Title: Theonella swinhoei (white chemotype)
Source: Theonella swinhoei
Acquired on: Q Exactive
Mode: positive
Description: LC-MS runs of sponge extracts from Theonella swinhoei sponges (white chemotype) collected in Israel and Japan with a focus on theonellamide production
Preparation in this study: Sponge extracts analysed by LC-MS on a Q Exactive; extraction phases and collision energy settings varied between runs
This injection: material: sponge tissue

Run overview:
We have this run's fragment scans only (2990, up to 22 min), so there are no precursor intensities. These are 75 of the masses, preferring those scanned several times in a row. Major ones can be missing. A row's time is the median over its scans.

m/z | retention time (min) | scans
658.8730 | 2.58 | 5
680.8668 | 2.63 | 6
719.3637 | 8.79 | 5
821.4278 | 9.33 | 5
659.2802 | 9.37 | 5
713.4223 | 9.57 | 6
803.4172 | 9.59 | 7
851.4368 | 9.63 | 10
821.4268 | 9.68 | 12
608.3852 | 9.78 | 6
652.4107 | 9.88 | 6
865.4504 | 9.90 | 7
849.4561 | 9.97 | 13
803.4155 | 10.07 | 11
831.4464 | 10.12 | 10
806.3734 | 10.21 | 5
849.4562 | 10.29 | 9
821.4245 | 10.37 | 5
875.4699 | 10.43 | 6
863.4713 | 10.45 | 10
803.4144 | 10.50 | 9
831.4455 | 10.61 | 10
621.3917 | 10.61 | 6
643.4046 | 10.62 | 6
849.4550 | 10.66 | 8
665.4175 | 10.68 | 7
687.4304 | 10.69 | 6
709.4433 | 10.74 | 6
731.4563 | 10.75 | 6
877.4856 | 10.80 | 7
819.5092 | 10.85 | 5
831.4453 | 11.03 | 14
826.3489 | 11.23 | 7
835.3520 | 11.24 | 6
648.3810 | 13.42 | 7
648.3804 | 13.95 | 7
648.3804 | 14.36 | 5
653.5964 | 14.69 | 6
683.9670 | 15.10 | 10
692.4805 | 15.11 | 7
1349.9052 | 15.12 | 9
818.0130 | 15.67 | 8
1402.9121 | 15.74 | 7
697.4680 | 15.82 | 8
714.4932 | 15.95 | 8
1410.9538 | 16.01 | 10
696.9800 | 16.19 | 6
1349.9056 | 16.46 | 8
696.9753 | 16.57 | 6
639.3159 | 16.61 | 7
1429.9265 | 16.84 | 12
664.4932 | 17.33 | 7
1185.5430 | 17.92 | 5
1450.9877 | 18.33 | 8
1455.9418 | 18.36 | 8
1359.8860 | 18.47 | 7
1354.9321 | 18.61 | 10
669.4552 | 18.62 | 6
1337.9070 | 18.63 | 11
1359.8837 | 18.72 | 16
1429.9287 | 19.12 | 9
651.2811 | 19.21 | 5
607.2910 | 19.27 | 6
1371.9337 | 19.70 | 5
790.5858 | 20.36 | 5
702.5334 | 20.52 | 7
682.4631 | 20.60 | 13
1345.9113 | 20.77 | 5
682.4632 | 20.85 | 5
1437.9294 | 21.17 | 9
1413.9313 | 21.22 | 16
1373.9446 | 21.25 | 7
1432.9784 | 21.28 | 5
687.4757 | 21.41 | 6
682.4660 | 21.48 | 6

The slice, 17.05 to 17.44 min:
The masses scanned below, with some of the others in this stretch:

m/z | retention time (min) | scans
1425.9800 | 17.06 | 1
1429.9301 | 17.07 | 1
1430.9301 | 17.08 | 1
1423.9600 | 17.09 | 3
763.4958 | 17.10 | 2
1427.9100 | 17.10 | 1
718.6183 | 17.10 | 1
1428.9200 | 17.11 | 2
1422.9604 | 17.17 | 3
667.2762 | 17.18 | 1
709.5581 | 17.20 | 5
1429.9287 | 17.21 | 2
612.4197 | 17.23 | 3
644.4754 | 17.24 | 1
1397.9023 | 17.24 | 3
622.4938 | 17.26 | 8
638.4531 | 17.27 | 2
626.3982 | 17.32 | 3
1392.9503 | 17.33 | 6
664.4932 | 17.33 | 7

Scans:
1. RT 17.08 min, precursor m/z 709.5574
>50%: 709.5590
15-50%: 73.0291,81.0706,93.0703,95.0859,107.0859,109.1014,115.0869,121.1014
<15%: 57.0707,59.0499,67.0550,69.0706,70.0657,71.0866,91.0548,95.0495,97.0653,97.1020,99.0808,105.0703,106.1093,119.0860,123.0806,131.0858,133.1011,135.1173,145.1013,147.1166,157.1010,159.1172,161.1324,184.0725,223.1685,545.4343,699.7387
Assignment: Fragments with one fitting formula: 159.1172 C12H15+, 145.1013 C11H13+, 135.1173 C10H15+, 133.1011 C10H13+, 131.0858 C10H11+, 121.1014 C9H13+, 119.0860 C9H11+, 115.0869 C5H11N2O+, 109.1014 C8H13+, 107.0859 C8H11+, 105.0703 C8H9+, 99.0808 C6H11O+, 97.1020 C7H13+, 97.0653 C6H9O+, 95.0859 C7H11+, 95.0495 C6H7O+, 93.0703 C7H9+, 91.0548 C7H7+, 81.0706 C6H9+, 73.0291 C3H5O2+, 70.0657 C4H8N+, 69.0706 C5H9+, 67.0550 C5H7+, 59.0499 C3H7O+, 57.0707 C4H9+. Possible markers: 70.0657 (proline immonium). Formula: undetermined. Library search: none.

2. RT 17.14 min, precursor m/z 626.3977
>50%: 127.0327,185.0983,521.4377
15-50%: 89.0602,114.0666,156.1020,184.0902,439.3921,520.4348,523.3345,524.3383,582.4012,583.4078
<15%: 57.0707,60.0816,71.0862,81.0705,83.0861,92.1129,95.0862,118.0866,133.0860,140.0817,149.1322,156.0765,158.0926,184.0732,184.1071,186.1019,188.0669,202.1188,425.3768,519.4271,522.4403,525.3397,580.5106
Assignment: Fragments with one fitting formula: 158.0926 C6H12N3O2+, 140.0817 C6H10N3O+, 118.0866 C5H12NO2+, 114.0666 C4H8N3O+, 95.0862 C7H11+, 89.0602 C4H9O2+, 83.0861 C6H11+, 81.0705 C6H9+, 71.0862 C5H11+, 60.0816 C3H10N+, 57.0707 C4H9+. Possible markers: 89.0602 (polyethylene glycol unit). Formula: undetermined. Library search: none.

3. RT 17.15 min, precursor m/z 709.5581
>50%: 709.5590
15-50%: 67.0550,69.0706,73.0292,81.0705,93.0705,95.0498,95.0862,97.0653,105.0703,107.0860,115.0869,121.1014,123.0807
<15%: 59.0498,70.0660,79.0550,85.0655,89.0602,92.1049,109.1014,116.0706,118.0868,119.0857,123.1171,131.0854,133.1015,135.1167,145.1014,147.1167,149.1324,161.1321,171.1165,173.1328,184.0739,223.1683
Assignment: Fragments with one fitting formula: 173.1328 C13H17+, 149.1324 C11H17+, 145.1014 C11H13+, 135.1167 C10H15+, 133.1015 C10H13+, 131.0854 C10H11+, 123.1171 C9H15+, 123.0807 C8H11O+, 121.1014 C9H13+, 119.0857 C9H11+, 118.0868 C5H12NO2+, 116.0706 C5H10NO2+, 115.0869 C5H11N2O+, 109.1014 C8H13+, 107.0860 C8H11+, 105.0703 C8H9+, 97.0653 C6H9O+, 95.0862 C7H11+, 95.0498 C6H7O+, 93.0705 C7H9+, 89.0602 C4H9O2+, 85.0655 C5H9O+, 81.0705 C6H9+, 79.0550 C6H7+, 73.0292 C3H5O2+, 70.0660 C4H8N+, 69.0706 C5H9+, 67.0550 C5H7+, 59.0498 C3H7O+. Possible markers: 89.0602 (polyethylene glycol unit), 70.0660 (proline immonium). Formula: undetermined. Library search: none.

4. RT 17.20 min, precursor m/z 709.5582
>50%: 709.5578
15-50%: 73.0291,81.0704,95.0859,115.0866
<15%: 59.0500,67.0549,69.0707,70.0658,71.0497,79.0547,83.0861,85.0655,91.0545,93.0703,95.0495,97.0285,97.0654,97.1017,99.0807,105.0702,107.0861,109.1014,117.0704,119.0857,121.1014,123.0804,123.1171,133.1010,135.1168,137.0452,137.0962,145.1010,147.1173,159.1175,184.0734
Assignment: Fragments with one fitting formula: 159.1175 C12H15+, 147.1173 C11H15+, 135.1168 C10H15+, 133.1010 C10H13+, 123.1171 C9H15+, 121.1014 C9H13+, 119.0857 C9H11+, 117.0704 C9H9+, 115.0866 C5H11N2O+, 109.1014 C8H13+, 107.0861 C8H11+, 105.0702 C8H9+, 99.0807 C6H11O+, 97.1017 C7H13+, 97.0654 C6H9O+, 95.0859 C7H11+, 95.0495 C6H7O+, 93.0703 C7H9+, 91.0545 C7H7+, 85.0655 C5H9O+, 83.0861 C6H11+, 81.0704 C6H9+, 79.0547 C6H7+, 73.0291 C3H5O2+, 71.0497 C4H7O+, 70.0658 C4H8N+, 69.0707 C5H9+, 67.0549 C5H7+, 59.0500 C3H7O+. Possible markers: 91.0545 (benzyl or tropylium), 70.0658 (proline immonium). Formula: undetermined. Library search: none.

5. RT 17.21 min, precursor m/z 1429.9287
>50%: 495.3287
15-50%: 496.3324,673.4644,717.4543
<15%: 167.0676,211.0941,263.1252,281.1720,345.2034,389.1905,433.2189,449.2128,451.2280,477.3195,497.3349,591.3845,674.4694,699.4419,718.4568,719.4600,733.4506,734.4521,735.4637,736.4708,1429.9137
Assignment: Tentative composition C78H134NaO21+.
Annotated peaks:
- 495.3287 C35H43O2+
- 477.3195 C26H46NaO6+
- 211.0941 C9H16NaO4+

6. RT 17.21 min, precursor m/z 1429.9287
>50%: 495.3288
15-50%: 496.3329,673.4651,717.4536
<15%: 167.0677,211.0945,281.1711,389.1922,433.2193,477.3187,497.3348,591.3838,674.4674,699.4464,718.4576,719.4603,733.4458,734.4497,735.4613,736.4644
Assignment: Tentative composition C78H134NaO21+.
Annotated peaks:
- 495.3288 C35H43O2+
- 211.0945 C9H16NaO4+

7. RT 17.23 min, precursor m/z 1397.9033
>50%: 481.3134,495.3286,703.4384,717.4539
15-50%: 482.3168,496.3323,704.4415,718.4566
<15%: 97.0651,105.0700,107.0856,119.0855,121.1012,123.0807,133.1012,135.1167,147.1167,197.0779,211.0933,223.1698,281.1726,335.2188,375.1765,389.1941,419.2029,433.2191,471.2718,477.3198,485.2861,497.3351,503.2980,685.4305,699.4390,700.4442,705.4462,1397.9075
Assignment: [M+Na]+ of C77H130O20; a weak lead is swinholide B, COC1CC(C)OC(CCC(C)C(O)C(C)C2OC(=O)C=CC(C)=CCC(O)CC3C=CCC(CC(OC)C(C)C(O)CC(O)C(C)C(C(C)C(O)C(C)CCC4CC(OC)CC(C)O4)OC(=O)C=CC(C)=CCC(O)CC4C=CCC(CC(OC)CC(O)CC(O)C2C)O4)O3)C1 or something close to it.

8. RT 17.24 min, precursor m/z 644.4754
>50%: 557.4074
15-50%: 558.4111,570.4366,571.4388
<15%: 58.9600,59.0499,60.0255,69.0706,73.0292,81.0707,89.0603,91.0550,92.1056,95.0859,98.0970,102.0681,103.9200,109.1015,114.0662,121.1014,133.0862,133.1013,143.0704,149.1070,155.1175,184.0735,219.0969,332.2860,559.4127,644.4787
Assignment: Fragments with one fitting formula: 114.0662 C4H8N3O+, 89.0603 C4H9O2+, 81.0707 C6H9+, 59.0499 C3H7O+. Formula: undetermined. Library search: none.

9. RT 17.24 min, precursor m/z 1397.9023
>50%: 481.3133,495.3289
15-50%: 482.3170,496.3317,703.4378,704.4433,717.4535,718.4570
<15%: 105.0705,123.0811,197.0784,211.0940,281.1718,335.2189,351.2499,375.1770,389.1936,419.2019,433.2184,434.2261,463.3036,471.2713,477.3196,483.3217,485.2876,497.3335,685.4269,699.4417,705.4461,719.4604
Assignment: [M+Na]+ of C77H130O20; a weak lead is swinholide B, COC1CC(C)OC(CCC(C)C(O)C(C)C2OC(=O)C=CC(C)=CCC(O)CC3C=CCC(CC(OC)C(C)C(O)CC(O)C(C)C(C(C)C(O)C(C)CCC4CC(OC)CC(C)O4)OC(=O)C=CC(C)=CCC(O)CC4C=CCC(CC(OC)CC(O)CC(O)C2C)O4)O3)C1 or something close to it.

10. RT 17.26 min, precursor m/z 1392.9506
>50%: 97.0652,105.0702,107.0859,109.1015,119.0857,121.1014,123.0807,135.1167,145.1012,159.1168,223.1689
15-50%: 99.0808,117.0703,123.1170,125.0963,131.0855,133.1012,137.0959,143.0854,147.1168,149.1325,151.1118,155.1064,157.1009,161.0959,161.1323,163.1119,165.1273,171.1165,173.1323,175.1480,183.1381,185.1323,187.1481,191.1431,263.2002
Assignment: Likely formula C77H130O20 ([M+NH4]+, ion C77H134NO20+).
Annotated peaks:
- 191.1431 C13H19O+
- 187.1481 C14H19+
- 185.1323 C14H17+
- 183.1381 C11H19O2+
- 175.1480 C13H19+
- 173.1323 C13H17+
- 165.1273 C11H17O+
- 163.1119 C11H15O+
- 161.1323 C12H17+
- 161.0959 C11H13O+
- 159.1168 C12H15+
- 157.1009 C12H13+
- 155.1064 C9H15O2+
- 151.1118 C10H15O+
- 149.1325 C11H17+
- 147.1168 C11H15+
- 145.1012 C11H13+
- 143.0854 C11H11+
- 137.0959 C9H13O+
- 135.1167 C10H15+
- 133.1012 C10H13+
- 131.0855 C10H11+
- 125.0963 C8H13O+
- 123.1170 C9H15+
- 123.0807 C8H11O+
- 121.1014 C9H13+
- 119.0857 C9H11+
- 117.0703 C9H9+
- 109.1015 C8H13+
- 107.0859 C8H11+
- 105.0702 C8H9+
- 99.0808 C6H11O+
- 97.0652 C6H9O+

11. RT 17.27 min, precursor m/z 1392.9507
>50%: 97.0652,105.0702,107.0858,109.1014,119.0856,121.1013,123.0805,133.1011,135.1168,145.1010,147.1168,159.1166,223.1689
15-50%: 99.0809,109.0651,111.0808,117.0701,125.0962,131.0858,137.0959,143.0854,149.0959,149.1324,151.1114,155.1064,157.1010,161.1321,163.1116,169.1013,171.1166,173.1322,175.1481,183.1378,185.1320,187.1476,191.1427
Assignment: Likely formula C77H130O20 ([M+NH4]+, ion C77H134NO20+).
Annotated peaks:
- 183.1378 C11H19O2+
- 175.1481 C13H19+
- 173.1322 C13H17+
- 171.1166 C13H15+
- 169.1013 C13H13+
- 163.1116 C11H15O+
- 161.1321 C12H17+
- 159.1166 C12H15+
- 157.1010 C12H13+
- 155.1064 C9H15O2+
- 151.1114 C10H15O+
- 149.1324 C11H17+
- 149.0959 C10H13O+
- 147.1168 C11H15+
- 145.1010 C11H13+
- 143.0854 C11H11+
- 137.0959 C9H13O+
- 135.1168 C10H15+
- 133.1011 C10H13+
- 131.0858 C10H11+
- 125.0962 C8H13O+
- 123.0805 C8H11O+
- 121.1013 C9H13+
- 119.0856 C9H11+
- 117.0701 C9H9+
- 111.0808 C7H11O+
- 109.1014 C8H13+
- 109.0651 C7H9O+
- 107.0858 C8H11+
- 105.0702 C8H9+
- 99.0809 C6H11O+
- 97.0652 C6H9O+

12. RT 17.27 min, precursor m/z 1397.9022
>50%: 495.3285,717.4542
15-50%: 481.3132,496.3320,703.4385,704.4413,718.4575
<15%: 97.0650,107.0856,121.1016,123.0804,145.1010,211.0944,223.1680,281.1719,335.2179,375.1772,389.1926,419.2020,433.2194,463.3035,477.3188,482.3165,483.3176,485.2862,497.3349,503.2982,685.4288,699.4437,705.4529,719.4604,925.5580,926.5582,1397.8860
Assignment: [M+Na]+ of C77H130O20; a weak lead is swinholide B, COC1CC(C)OC(CCC(C)C(O)C(C)C2OC(=O)C=CC(C)=CCC(O)CC3C=CCC(CC(OC)C(C)C(O)CC(O)C(C)C(C(C)C(O)C(C)CCC4CC(OC)CC(C)O4)OC(=O)C=CC(C)=CCC(O)CC4C=CCC(CC(OC)CC(O)CC(O)C2C)O4)O3)C1 or something close to it.

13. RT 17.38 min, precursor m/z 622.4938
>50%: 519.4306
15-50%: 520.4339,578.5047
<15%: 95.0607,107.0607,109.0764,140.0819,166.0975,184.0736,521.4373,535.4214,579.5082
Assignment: Neutral losses: CO2 to 578.5047. Fragments with one fitting formula: 109.0764 C6H9N2+. Formula: undetermined. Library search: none.

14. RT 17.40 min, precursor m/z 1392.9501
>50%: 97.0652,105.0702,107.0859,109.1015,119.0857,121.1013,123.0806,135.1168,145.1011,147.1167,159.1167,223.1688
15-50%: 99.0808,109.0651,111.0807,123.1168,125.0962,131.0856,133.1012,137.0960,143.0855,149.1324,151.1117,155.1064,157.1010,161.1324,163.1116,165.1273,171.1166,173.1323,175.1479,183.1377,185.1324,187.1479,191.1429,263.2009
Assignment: Likely formula C77H130O20 ([M+NH4]+, ion C77H134NO20+).
Annotated peaks:
- 263.2009 C17H27O2+
- 191.1429 C13H19O+
- 187.1479 C14H19+
- 185.1324 C14H17+
- 183.1377 C11H19O2+
- 175.1479 C13H19+
- 173.1323 C13H17+
- 171.1166 C13H15+
- 165.1273 C11H17O+
- 163.1116 C11H15O+
- 161.1324 C12H17+
- 159.1167 C12H15+
- 157.1010 C12H13+
- 155.1064 C9H15O2+
- 151.1117 C10H15O+
- 149.1324 C11H17+
- 147.1167 C11H15+
- 145.1011 C11H13+
- 143.0855 C11H11+
- 137.0960 C9H13O+
- 135.1168 C10H15+
- 133.1012 C10H13+
- 131.0856 C10H11+
- 125.0962 C8H13O+
- 123.1168 C9H15+
- 123.0806 C8H11O+
- 121.1013 C9H13+
- 119.0857 C9H11+
- 111.0807 C7H11O+
- 109.1015 C8H13+
- 109.0651 C7H9O+
- 107.0859 C8H11+
- 105.0702 C8H9+
- 99.0808 C6H11O+
- 97.0652 C6H9O+

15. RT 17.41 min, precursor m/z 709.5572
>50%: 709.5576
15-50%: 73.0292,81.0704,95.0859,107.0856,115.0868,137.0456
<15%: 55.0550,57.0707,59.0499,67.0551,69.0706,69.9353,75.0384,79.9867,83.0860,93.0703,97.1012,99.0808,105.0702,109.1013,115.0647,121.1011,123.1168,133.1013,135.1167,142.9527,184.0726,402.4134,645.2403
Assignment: Likely formula C40H78O8 ([M+Na]+, ion C40H78NaO8+). This ion alone may not settle the call.
Annotated peaks:
- 709.5576 precursor
- 137.0456 C4H9O5+
- 135.1167 C10H15+
- 133.1013 C10H13+
- 123.1168 C9H15+
- 121.1011 C9H13+
- 109.1013 C8H13+
- 107.0856 C8H11+
- 105.0702 C8H9+
- 99.0808 C6H11O+
- 97.1012 C7H13+
- 95.0859 C7H11+
- 93.0703 C7H9+
- 83.0860 C6H11+
- 81.0704 C6H9+
- 73.0292 C3H5O2+
- 69.0706 C5H9+
- 67.0551 C5H7+
- 59.0499 C3H7O+
- 57.0707 C4H9+
- 55.0550 C4H7+

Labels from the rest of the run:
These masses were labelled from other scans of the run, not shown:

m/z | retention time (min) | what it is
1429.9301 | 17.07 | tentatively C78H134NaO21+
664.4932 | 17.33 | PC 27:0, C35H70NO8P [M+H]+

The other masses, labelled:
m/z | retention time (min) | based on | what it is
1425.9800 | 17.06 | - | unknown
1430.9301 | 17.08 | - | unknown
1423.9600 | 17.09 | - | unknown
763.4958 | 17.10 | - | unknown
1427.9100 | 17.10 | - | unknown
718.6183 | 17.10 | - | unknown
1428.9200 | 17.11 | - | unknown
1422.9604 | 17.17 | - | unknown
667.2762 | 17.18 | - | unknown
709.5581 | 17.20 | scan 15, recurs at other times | probably C40H78O8 [M+Na]+ (perhaps background, or a peak's tail)
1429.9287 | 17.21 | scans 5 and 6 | tentatively C78H134NaO21+
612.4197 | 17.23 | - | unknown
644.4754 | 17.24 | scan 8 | unknown
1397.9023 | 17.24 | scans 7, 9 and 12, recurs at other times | tentatively swinholide B or an isomer, C77H130O20 [M+Na]+ (perhaps background, or a peak's tail)
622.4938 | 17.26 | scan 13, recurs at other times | unknown (perhaps background, or a peak's tail)
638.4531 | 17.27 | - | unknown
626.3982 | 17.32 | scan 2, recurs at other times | unknown (perhaps background, or a peak's tail)
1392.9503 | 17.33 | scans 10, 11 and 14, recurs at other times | probably C77H130O20 [M+NH4]+ (perhaps background, or a peak's tail)